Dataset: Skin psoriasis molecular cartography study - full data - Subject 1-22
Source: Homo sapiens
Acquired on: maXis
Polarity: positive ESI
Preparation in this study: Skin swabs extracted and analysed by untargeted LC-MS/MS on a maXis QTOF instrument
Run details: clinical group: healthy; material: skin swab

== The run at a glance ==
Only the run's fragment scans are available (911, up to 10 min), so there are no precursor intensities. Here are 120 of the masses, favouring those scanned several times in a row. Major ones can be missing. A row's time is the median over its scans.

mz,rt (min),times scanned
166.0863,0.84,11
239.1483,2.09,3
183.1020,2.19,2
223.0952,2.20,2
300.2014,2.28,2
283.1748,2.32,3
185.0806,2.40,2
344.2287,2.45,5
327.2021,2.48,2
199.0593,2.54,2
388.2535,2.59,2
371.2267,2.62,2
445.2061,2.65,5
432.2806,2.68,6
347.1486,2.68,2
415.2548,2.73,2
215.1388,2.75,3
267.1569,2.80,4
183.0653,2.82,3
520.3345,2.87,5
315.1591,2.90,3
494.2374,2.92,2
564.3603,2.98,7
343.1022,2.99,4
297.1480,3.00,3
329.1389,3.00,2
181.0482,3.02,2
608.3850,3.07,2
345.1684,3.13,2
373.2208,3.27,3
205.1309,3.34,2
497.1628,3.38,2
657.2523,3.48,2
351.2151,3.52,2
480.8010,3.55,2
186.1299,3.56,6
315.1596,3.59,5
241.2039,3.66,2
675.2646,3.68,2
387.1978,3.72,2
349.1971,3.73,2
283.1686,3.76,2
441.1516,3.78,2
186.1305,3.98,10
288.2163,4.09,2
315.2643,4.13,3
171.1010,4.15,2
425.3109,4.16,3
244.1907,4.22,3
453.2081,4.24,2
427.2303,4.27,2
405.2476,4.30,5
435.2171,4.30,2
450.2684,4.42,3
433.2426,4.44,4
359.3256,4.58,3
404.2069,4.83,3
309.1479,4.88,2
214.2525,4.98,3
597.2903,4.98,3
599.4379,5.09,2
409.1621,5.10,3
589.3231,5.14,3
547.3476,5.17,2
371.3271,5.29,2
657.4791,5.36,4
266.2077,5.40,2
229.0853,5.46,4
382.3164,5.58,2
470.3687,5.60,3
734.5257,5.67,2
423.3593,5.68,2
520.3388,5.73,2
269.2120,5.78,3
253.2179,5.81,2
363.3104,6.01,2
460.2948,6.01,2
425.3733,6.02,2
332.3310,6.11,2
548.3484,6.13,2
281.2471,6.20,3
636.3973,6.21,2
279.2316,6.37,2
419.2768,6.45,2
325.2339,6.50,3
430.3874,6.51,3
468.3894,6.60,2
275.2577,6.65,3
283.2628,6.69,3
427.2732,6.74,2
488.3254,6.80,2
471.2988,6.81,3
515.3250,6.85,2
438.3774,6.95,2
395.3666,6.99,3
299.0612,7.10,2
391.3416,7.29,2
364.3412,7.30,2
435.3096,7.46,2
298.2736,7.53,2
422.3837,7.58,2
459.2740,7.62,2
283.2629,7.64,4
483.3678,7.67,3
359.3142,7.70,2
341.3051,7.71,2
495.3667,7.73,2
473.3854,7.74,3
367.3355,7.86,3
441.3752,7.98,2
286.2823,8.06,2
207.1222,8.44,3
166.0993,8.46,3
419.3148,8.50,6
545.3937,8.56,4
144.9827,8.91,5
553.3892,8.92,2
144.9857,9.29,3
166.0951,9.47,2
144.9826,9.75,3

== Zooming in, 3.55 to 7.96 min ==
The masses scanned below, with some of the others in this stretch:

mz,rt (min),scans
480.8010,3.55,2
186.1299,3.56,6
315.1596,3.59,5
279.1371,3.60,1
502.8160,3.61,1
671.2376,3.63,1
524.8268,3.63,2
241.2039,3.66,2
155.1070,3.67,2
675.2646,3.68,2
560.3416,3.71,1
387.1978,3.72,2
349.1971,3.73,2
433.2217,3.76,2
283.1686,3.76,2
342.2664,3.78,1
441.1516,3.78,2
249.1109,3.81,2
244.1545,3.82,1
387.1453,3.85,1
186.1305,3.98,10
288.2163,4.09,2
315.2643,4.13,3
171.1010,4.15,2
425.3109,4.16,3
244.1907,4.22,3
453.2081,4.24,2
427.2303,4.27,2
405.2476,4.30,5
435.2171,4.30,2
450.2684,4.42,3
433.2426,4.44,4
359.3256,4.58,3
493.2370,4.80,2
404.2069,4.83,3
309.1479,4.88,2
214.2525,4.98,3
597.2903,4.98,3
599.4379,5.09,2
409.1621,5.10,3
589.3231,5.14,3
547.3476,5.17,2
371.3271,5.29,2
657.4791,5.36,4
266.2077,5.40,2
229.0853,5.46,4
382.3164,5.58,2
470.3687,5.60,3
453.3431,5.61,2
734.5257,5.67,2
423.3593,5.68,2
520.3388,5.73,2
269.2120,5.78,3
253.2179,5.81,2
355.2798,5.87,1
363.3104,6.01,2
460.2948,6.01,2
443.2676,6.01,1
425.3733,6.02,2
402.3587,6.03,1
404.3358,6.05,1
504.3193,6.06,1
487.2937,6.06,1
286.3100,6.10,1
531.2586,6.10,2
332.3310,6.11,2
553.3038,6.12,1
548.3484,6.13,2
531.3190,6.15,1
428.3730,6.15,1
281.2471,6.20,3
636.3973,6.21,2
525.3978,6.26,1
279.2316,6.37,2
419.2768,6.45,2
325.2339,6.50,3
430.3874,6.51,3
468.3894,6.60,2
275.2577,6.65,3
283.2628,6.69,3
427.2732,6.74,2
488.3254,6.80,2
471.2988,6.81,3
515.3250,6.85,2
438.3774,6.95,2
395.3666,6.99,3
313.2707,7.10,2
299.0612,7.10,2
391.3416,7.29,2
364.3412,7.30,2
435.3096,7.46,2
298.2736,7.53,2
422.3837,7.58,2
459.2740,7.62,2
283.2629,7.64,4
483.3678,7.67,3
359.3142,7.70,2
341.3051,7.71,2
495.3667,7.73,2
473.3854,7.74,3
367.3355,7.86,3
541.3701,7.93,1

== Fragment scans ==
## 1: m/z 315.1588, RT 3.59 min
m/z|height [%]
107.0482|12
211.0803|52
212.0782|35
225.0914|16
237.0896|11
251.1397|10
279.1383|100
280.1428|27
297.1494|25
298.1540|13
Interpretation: [M+H]+ of C19H22O4; a weak lead is Oc1ccc2cc1Oc1ccc(cc1)CCC(O)CC(O)CC2 or something close to it.
Possible structures for C19H22O4 [M+H]+ (probability):
18% Oc1ccc2cc1Oc1ccc(cc1)CCC(O)CC(O)CC2
4% Oc1ccc2cc1Oc1ccc(cc1)CCCCC(O)C(O)C2 (in silico)
4% Oc1ccc2cc1Oc1ccc(cc1)C(O)CCCC(O)CC2
3% Oc1ccc2cc1Oc1ccc(cc1)C(O)CC(O)CCCC2
71% something else
Peak assignments:
107.0482: C7H7O+
225.0914: C15H13O2+ (loss of C4H10O2)
237.0896: C16H13O2+
279.1383: C19H19O2+ (loss of 2 H2O)
297.1494: C19H21O3+ (loss of H2O)
298.1540: C19H22O3+•

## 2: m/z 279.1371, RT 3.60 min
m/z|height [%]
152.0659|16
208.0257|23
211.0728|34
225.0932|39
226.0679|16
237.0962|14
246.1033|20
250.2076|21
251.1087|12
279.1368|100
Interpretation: Best ion formula, uncertain: C19H19O2+. This scan alone may not settle the call.

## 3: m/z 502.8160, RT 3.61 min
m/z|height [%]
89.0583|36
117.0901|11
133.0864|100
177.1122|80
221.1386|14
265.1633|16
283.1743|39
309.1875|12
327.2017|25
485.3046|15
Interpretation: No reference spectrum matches. Formula: undetermined. Small ions: 133.0864 C6H13O3+. Often a marker: 133.0864 (polyethylene glycol unit); isomers are possible.

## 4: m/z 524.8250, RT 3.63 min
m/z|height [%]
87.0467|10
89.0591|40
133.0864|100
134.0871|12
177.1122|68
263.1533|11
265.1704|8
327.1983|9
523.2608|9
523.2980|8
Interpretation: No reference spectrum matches. Formula: undetermined. Small ions: 133.0864 C6H13O3+, 89.0591 C4H9O2+. Often a marker: 133.0864 (polyethylene glycol unit), 89.0591 (polyethylene glycol unit); isomers are possible.

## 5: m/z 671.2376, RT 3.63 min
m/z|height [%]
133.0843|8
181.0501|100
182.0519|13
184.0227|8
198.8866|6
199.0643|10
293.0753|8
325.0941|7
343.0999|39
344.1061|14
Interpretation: Best ion formula, uncertain: C34H39O14+. This scan alone may not settle the call.
Peak assignments:
181.0501: C9H9O4+
343.0999: C15H19O9+

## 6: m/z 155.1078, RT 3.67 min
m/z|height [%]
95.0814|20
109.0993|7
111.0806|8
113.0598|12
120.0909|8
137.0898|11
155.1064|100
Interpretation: Best ion formula, uncertain: C9H15O2+. This scan alone may not settle the call.

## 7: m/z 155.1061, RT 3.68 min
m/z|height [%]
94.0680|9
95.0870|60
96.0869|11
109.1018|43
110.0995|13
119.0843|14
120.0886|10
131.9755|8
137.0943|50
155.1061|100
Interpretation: Best ion formula, uncertain: C9H15O2+. This scan alone may not settle the call.

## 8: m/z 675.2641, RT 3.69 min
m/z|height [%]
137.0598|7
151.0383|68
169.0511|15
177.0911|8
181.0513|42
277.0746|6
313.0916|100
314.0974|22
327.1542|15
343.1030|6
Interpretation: [M+H]+ of C34H42O14; a weak lead is COc1cc(CC(CO)C(CO)Cc2ccc(OC3OC(COC(=O)c4ccc(O)c(OC)c4)C(O)C(O)C3O)c(OC)c2)ccc1O or something close to it. Likely class: Lignan glycosides.
Peak assignments:
137.0598: C8H9O2+
151.0383: C8H7O3+
177.0911: C11H13O2+
277.0746: C7H17O11+
313.0916: C14H17O8+
343.1030: C15H19O9+

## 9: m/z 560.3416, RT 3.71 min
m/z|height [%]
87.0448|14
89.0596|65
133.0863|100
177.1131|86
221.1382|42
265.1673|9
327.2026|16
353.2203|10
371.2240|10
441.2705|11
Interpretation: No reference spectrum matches. Formula: undetermined. Small ions: 89.0596 C4H9O2+, 87.0448 C4H7O2+. Often a marker: 89.0596 (polyethylene glycol unit); isomers are possible.

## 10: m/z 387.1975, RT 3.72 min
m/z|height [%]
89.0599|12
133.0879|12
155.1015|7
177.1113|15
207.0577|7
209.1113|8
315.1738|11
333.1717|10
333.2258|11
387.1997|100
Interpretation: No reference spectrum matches. Formula: undetermined. Small ions: 89.0599 C4H9O2+. Often a marker: 89.0599 (polyethylene glycol unit); isomers are possible.

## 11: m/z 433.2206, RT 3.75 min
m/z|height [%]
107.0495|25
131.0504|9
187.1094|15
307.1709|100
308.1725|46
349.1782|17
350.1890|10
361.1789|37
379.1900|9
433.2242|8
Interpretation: Best ion formula, uncertain: C24H33O7+.
Peak assignments:
107.0495: C7H7O+
307.1709: C21H23O2+
349.1782: C23H25O3+
350.1890: C23H26O3+•
361.1789: C24H25O3+
379.1900: C24H27O4+ (loss of 3 H2O)
433.2242: C24H33O7+ precursor

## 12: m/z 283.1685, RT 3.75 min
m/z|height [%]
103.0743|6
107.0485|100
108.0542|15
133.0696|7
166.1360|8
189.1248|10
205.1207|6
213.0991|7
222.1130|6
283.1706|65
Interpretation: Best ion formula, uncertain: C19H23O2+. This scan alone may not settle the call.
Possible structures for C19H22O2 [M+H]+ (probability):
10% 4-[1-(4-hydroxyphenyl)-3-methylcyclohexyl]phenol, CC1CCCC(c2ccc(O)cc2)(c2ccc(O)cc2)C1
90% something else
Peak assignments:
103.0743: C5H11O2+
107.0485: C7H7O+
205.1207: C13H17O2+ (loss of C6H6)
283.1706: C19H23O2+ precursor

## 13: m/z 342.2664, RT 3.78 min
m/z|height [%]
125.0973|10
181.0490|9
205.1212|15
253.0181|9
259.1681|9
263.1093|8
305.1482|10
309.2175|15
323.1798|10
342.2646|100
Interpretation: Best ion formula, uncertain: C19H36NO4+. This scan alone may not settle the call.

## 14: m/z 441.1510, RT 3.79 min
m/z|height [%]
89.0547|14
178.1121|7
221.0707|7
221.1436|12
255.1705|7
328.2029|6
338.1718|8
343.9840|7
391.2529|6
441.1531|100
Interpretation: Best ion formula, uncertain: C22H26NaO8+. This scan alone may not settle the call.

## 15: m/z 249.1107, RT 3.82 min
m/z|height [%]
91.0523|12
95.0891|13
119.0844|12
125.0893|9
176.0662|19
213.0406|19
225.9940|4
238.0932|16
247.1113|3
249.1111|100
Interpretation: Best ion formula, uncertain: C12H18NaO4+. This scan alone may not settle the call.

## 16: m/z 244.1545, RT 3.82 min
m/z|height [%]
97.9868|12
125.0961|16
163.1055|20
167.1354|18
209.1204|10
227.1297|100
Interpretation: Composition C12H22NO4+; not identified further. This scan alone may not settle the call.

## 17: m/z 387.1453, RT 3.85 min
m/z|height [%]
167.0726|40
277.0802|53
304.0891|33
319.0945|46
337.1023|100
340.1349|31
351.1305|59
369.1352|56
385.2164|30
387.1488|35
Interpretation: Composition C21H23O7+; not identified further. This scan alone may not settle the call. Some main peaks are unassigned, so the spectrum may be mixed.

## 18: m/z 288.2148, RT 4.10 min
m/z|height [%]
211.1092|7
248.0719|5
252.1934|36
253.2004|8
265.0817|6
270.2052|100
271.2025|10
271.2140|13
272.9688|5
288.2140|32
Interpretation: Best ion formula, uncertain: C15H30NO4+.
Peak assignments:
270.2052: C15H28NO3+ (loss of H2O)
288.2140: C15H30NO4+ precursor

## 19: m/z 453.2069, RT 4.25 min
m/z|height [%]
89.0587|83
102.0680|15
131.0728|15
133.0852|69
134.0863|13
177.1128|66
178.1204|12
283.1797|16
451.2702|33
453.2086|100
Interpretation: Best ion formula, uncertain: C21H34NaO9+. This ion alone may not settle the call.
Peak assignments:
89.0587: C4H9O2+
133.0852: C6H13O3+
177.1128: C8H17O4+
453.2086: C21H34NaO9+ precursor

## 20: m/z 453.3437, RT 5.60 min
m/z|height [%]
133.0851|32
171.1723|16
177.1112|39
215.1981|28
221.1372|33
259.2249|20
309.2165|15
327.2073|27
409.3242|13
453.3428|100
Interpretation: Composition C23H49O8+; not identified further. This scan alone may not settle the call.

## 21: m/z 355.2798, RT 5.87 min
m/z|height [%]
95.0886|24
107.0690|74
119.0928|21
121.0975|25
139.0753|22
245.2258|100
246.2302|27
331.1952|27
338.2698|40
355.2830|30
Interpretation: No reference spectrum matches. Formula: undetermined. Small ions: 107.0690 C4H11O3+.

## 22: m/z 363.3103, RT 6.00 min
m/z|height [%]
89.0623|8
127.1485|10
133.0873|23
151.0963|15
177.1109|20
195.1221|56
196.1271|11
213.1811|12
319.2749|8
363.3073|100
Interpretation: Likely 3,6,9,12-Tetraoxatetracosan-1-ol, CCCCCCCCCCCCOCCOCCOCCOCCO or a close isomer (C20H42O5, [M+H]+). Likely class: Organooxygen compounds. This scan alone may not settle the call.
Possible structures for C20H42O5 [M+H]+ (probability):
33% 3,6,9,12-Tetraoxatetracosan-1-ol, CCCCCCCCCCCCOCCOCCOCCOCCO
3% 2-[2-[2-[2-(4-methylundecoxy)ethoxy]ethoxy]ethoxy]ethanol, CCCCCCCC(C)CCCOCCOCCOCCOCCO
64% something else
Peak assignments:
127.1485: C9H19+
151.0963: C6H15O4+
195.1221: C8H19O5+
363.3073: C20H43O5+ precursor

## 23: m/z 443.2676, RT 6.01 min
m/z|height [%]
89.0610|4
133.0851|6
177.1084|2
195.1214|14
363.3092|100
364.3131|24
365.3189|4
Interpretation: Likely CCCCCCCCCCCCOCCOCCOCCOCCOS(=O)(=O)O or a close isomer (C20H42O8S, [M+H]+). Likely class: Organic sulfuric acids and derivatives.
Peak assignments:
133.0851: C6H13O3+
363.3092: C20H43O5+ (loss of SO3)

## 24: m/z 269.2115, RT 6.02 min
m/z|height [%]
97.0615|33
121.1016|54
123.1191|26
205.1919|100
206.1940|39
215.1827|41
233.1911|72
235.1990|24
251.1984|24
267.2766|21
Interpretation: Best ion formula, uncertain: C16H29O3+. Some main peaks are unassigned, so the spectrum may be mixed.

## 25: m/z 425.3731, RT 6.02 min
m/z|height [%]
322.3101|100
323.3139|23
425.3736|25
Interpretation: [M+H]+ of C25H48N2O3; a weak lead is CCCCCCCCC=CCCCCCCCC(=O)NCCC[N+](C)(C)CC(=O)[O-] or something close to it.
Peak assignments:
322.3101: C21H40NO+
425.3736: C25H49N2O3+ precursor

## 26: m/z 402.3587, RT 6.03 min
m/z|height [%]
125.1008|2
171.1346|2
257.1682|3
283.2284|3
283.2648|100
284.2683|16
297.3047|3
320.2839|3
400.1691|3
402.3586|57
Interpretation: Best ion formula, uncertain: C23H48NO4+. This scan alone may not settle the call.
Peak assignments:
283.2648: C18H35O2+
402.3586: C23H48NO4+ precursor

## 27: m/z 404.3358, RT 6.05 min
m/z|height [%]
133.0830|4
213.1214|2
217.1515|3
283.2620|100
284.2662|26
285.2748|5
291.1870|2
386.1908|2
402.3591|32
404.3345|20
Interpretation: Best ion formula, uncertain: C22H46NO5+. This ion alone may not settle the call.
Peak assignments:
283.2620: C18H35O2+
404.3345: C22H46NO5+ precursor

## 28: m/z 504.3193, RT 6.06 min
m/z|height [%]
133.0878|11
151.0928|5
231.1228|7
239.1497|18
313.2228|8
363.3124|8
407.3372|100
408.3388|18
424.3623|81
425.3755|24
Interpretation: [M+NH4]+ of C22H46O9S; a weak lead is C12-alkyl-5-ethoxy-sulfate, CCCCCCCCCCCCOCCOCCOCCOCCOCCOS(=O)(=O)O or something close to it.
Peak assignments:
231.1228: C11H19O5+
239.1497: C10H23O6+
363.3124: C20H43O5+
407.3372: C22H47O6+ (loss of H3NO3S)

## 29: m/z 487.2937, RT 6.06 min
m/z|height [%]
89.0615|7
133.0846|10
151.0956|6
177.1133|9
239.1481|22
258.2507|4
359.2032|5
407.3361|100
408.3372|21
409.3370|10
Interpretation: Elutes with scan 28, and together they fit one molecule, C22H46O9S, as [M+NH4]+ there and [M+H]+ here. The ion is then C22H47O9S+.
Possible structures for C22H46O9S [M+H]+ (probability):
27% C12-alkyl-5-ethoxy-sulfate, CCCCCCCCCCCCOCCOCCOCCOCCOCCOS(=O)(=O)O
73% something else
Peak assignments:
133.0846: C6H13O3+
151.0956: C6H15O4+
177.1133: C8H17O4+
407.3361: C22H47O6+ (loss of SO3)

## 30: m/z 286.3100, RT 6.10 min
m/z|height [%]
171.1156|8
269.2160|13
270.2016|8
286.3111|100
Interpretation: Best ion formula, uncertain: C18H40NO+.

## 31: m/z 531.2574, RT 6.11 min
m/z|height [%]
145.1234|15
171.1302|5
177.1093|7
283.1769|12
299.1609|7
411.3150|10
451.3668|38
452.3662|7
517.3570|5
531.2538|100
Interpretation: Comes out with scan 28, and together they fit one molecule, C22H46O9S, as [M+NH4]+ there and [M+2Na-H]+ here. From this scan alone: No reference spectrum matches. Formula: undetermined. Small ions: 145.1234 C8H17O2+.

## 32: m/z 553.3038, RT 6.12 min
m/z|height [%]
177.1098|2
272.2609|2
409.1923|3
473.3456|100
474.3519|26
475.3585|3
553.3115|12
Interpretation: [M+Na]+ of C24H50O10S; a weak lead is CCCCCCCCCCCCOCCOCCOCCOCCOCCOCCOS(=O)(=O)O or something close to it. This ion alone may not settle the call.
Peak assignments:
473.3456: C24H50NaO7+ (loss of SO3)

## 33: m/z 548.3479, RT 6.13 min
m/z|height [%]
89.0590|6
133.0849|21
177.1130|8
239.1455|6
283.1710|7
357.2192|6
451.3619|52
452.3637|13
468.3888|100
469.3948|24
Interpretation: Appears at about the same time as scan 32, and together they fit one molecule, C24H50O10S, as [M+Na]+ there and [M+NH4]+ here. That would make the ion C24H54NO10S+.

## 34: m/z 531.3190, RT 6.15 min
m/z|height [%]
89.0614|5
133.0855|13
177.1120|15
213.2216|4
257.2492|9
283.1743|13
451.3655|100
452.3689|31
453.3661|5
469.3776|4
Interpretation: Comes out with scan 32, and together they fit one molecule, C24H50O10S, as [M+Na]+ there and [M+H]+ here. So this ion is probably C24H51O10S+.
Possible structures for C24H50O10S [M+H]+ (probability):
29% CCCCCCCCCCCCOCCOCCOCCOCCOCCOCCOS(=O)(=O)O
71% something else
Peak assignments:
133.0855: C6H13O3+
177.1120: C8H17O4+
213.2216: C14H29O+
257.2492: C16H33O2+
451.3655: C24H51O7+ (loss of SO3)

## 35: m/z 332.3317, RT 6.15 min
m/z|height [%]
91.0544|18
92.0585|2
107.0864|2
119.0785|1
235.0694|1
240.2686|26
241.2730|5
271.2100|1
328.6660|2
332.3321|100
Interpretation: [M]+ of C23H42N: Benzyl-dimethyl-tetradecylammonium, CCCCCCCCCCCCCC[N+](C)(C)Cc1ccccc1, or an isomer much like it. Likely class: Benzene and substituted derivatives. This scan alone may not settle the call.
Possible structures for C23H42N [M]+ (probability):
39% Benzyl-dimethyl-tetradecylammonium, CCCCCCCCCCCCCC[N+](C)(C)Cc1ccccc1
61% something else
Peak assignments:
91.0544: C7H7+
107.0864: C8H11+
240.2686: C16H34N+ (loss of C7H8)
332.3321: C23H42N+ precursor

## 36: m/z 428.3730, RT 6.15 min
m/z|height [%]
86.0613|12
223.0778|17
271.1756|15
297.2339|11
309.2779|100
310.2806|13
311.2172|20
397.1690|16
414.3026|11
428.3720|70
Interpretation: Composition C25H50NO4+; not identified further.

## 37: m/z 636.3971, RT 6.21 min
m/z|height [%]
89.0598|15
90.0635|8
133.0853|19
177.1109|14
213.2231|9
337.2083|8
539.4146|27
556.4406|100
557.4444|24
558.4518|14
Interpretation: Best ion formula, uncertain: C28H62NO12S+. This scan alone may not settle the call.

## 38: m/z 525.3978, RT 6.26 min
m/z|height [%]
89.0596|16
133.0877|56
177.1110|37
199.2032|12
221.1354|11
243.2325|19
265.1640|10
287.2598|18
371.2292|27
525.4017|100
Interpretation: C27H57O9+; most likely C27H56O9 as [M+H]+. No structure assigned.
Possible structures for C27H56O9 [M+H]+ (probability):
27% CCCCCCCCCCCOCCOCCOCCOCCOCCOCCOCCOCCO
73% something else
Peak assignments:
89.0596: C4H9O2+
177.1110: C8H17O4+
243.2325: C15H31O2+
265.1640: C12H25O6+
287.2598: C17H35O3+
371.2292: C16H35O9+
525.4017: C27H57O9+ precursor

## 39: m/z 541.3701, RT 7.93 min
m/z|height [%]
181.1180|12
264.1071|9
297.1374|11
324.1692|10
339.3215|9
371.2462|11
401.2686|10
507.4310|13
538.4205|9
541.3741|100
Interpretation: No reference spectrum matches. Formula: undetermined.

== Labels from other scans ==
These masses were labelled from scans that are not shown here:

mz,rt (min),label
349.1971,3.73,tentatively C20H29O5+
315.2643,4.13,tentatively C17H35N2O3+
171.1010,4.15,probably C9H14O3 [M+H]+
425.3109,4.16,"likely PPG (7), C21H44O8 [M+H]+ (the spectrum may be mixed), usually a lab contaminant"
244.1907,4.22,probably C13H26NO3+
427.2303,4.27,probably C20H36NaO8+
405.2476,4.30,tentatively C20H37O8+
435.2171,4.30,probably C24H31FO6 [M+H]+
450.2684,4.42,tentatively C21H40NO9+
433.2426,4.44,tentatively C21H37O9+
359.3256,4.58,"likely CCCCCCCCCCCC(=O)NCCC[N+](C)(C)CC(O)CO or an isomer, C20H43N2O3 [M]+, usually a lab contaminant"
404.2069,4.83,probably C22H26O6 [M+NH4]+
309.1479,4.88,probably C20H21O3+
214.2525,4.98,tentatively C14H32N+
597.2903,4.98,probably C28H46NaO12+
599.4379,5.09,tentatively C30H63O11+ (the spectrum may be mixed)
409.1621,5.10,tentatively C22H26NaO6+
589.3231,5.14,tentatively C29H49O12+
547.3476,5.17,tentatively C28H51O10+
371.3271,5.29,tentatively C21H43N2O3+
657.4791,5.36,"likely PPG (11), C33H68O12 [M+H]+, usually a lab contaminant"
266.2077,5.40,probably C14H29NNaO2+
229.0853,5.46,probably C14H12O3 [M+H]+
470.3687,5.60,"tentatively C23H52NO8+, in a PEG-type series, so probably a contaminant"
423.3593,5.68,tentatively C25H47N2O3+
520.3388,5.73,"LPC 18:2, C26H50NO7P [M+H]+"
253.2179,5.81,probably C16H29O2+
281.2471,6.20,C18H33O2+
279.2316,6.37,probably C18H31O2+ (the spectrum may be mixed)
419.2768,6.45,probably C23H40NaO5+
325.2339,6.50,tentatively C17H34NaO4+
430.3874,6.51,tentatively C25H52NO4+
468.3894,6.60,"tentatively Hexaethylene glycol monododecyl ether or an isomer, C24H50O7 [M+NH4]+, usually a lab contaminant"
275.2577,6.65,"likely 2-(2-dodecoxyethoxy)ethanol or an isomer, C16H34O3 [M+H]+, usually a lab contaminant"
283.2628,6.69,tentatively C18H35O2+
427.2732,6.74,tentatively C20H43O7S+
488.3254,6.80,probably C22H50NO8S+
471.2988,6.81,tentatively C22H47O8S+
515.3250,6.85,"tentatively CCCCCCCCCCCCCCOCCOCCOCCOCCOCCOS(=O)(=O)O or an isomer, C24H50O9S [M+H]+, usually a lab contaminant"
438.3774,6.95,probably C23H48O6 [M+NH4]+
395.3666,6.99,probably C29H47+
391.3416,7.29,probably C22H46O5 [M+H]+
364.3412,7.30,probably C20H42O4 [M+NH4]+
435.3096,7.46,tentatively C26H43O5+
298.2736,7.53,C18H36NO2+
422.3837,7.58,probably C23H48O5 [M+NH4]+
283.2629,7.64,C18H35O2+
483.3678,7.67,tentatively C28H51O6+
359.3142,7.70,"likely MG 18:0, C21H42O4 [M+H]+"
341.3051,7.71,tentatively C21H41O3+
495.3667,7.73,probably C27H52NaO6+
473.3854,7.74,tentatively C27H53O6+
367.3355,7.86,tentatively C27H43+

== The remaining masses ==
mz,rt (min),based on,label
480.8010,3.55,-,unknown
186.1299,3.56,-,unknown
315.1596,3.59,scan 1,"tentatively Oc1ccc2cc1Oc1ccc(cc1)CCC(O)CC(O)CC2 or an isomer, C19H22O4 [M+H]+"
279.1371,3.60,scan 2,tentatively C19H19O2+
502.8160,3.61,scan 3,unknown
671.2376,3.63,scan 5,tentatively C34H39O14+
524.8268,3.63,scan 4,unknown
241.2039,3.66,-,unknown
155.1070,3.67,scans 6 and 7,tentatively C9H15O2+
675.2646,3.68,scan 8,"tentatively COc1cc(CC(CO)C(CO)Cc2ccc(OC3OC(COC(=O)c4ccc(O)c(OC)c4)C(O)C(O)C3O)c(OC)c2)ccc1O or an isomer, C34H42O14 [M+H]+"
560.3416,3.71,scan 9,unknown
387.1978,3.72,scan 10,unknown
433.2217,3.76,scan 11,tentatively C24H33O7+
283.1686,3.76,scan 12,tentatively C19H23O2+
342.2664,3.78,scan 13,tentatively C19H36NO4+
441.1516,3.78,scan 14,tentatively C22H26NaO8+
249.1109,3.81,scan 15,tentatively C12H18NaO4+
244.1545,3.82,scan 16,probably C12H22NO4+
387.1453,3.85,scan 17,probably C21H23O7+ (the spectrum may be mixed)
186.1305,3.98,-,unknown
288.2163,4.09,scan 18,tentatively C15H30NO4+
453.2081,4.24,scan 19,tentatively C21H34NaO9+
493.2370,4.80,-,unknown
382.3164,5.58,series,"likely a PEG-type polymer or detergent, in a series 44.026 Da apart in neutral mass"
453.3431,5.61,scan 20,probably C23H49O8+
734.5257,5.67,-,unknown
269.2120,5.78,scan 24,tentatively C16H29O3+ (the spectrum may be mixed)
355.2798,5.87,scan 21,unknown
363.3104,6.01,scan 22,"likely 3,6,9,12-Tetraoxatetracosan-1-ol or an isomer, C20H42O5 [M+H]+, usually a lab contaminant"
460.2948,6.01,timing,"probably [M+NH4]+ of the molecule that gives 443.2676 (likely CCCCCCCCCCCCOCCOCCOCCOCCOS(=O)(=O)O or an isomer), usually a lab contaminant"
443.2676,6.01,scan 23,"likely CCCCCCCCCCCCOCCOCCOCCOCCOS(=O)(=O)O or an isomer, C20H42O8S [M+H]+, usually a lab contaminant"
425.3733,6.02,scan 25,"tentatively CCCCCCCCC=CCCCCCCCC(=O)NCCC[N+](C)(C)CC(=O)[O-] or an isomer, C25H48N2O3 [M+H]+, usually a lab contaminant"
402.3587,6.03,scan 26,tentatively C23H48NO4+
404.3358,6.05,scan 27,tentatively C22H46NO5+
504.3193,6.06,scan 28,"tentatively C12-alkyl-5-ethoxy-sulfate or an isomer, C22H46O9S [M+NH4]+, usually a lab contaminant"
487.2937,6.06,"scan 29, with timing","probably [M+H]+ of the molecule that gives 504.3193 (tentatively C12-alkyl-5-ethoxy-sulfate or an isomer), usually a lab contaminant"
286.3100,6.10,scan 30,tentatively C18H40NO+
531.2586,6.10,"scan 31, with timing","probably [M+2Na-H]+ of the molecule that gives 504.3193 (tentatively C12-alkyl-5-ethoxy-sulfate or an isomer), usually a lab contaminant"
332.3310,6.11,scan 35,"likely Benzyl-dimethyl-tetradecylammonium or an isomer, C23H42N [M]+, usually a lab contaminant"
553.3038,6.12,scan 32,"tentatively CCCCCCCCCCCCOCCOCCOCCOCCOCCOCCOS(=O)(=O)O or an isomer, C24H50O10S [M+Na]+, usually a lab contaminant"
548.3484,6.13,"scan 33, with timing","probably [M+NH4]+ of the molecule that gives 553.3038 (tentatively CCCCCCCCCCCCOCCOCCOCCOCCOCCOCCOS(=O)(=O)O or an isomer), usually a lab contaminant"
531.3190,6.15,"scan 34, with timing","probably [M+H]+ of the molecule that gives 553.3038 (tentatively CCCCCCCCCCCCOCCOCCOCCOCCOCCOCCOS(=O)(=O)O or an isomer), usually a lab contaminant"
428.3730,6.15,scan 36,probably C25H50NO4+
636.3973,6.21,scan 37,tentatively C28H62NO12S+
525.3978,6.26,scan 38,probably C27H56O9 [M+H]+
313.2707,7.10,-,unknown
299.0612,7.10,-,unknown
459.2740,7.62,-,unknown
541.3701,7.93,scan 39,unknown

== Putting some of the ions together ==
- At 6.01 min, 2 masses probably come from one molecule, likely CCCCCCCCCCCCOCCOCCOCCOCCOS(=O)(=O)O or an isomer (C20H42O8S), usually a lab contaminant: 443.2676 [M+H]+ and 460.2948 [M+NH4]+.
- At 6.06 min, 3 masses probably come from one molecule, tentatively C12-alkyl-5-ethoxy-sulfate or an isomer (C22H46O9S), usually a lab contaminant: 504.3193 [M+NH4]+, 487.2937 [M+H]+ and 531.2586 [M+2Na-H]+.
- At 6.12 min, 3 masses probably come from one molecule, tentatively CCCCCCCCCCCCOCCOCCOCCOCCOCCOCCOS(=O)(=O)O or an isomer (C24H50O10S), usually a lab contaminant: 553.3038 [M+Na]+, 531.3190 [M+H]+ and 548.3484 [M+NH4]+.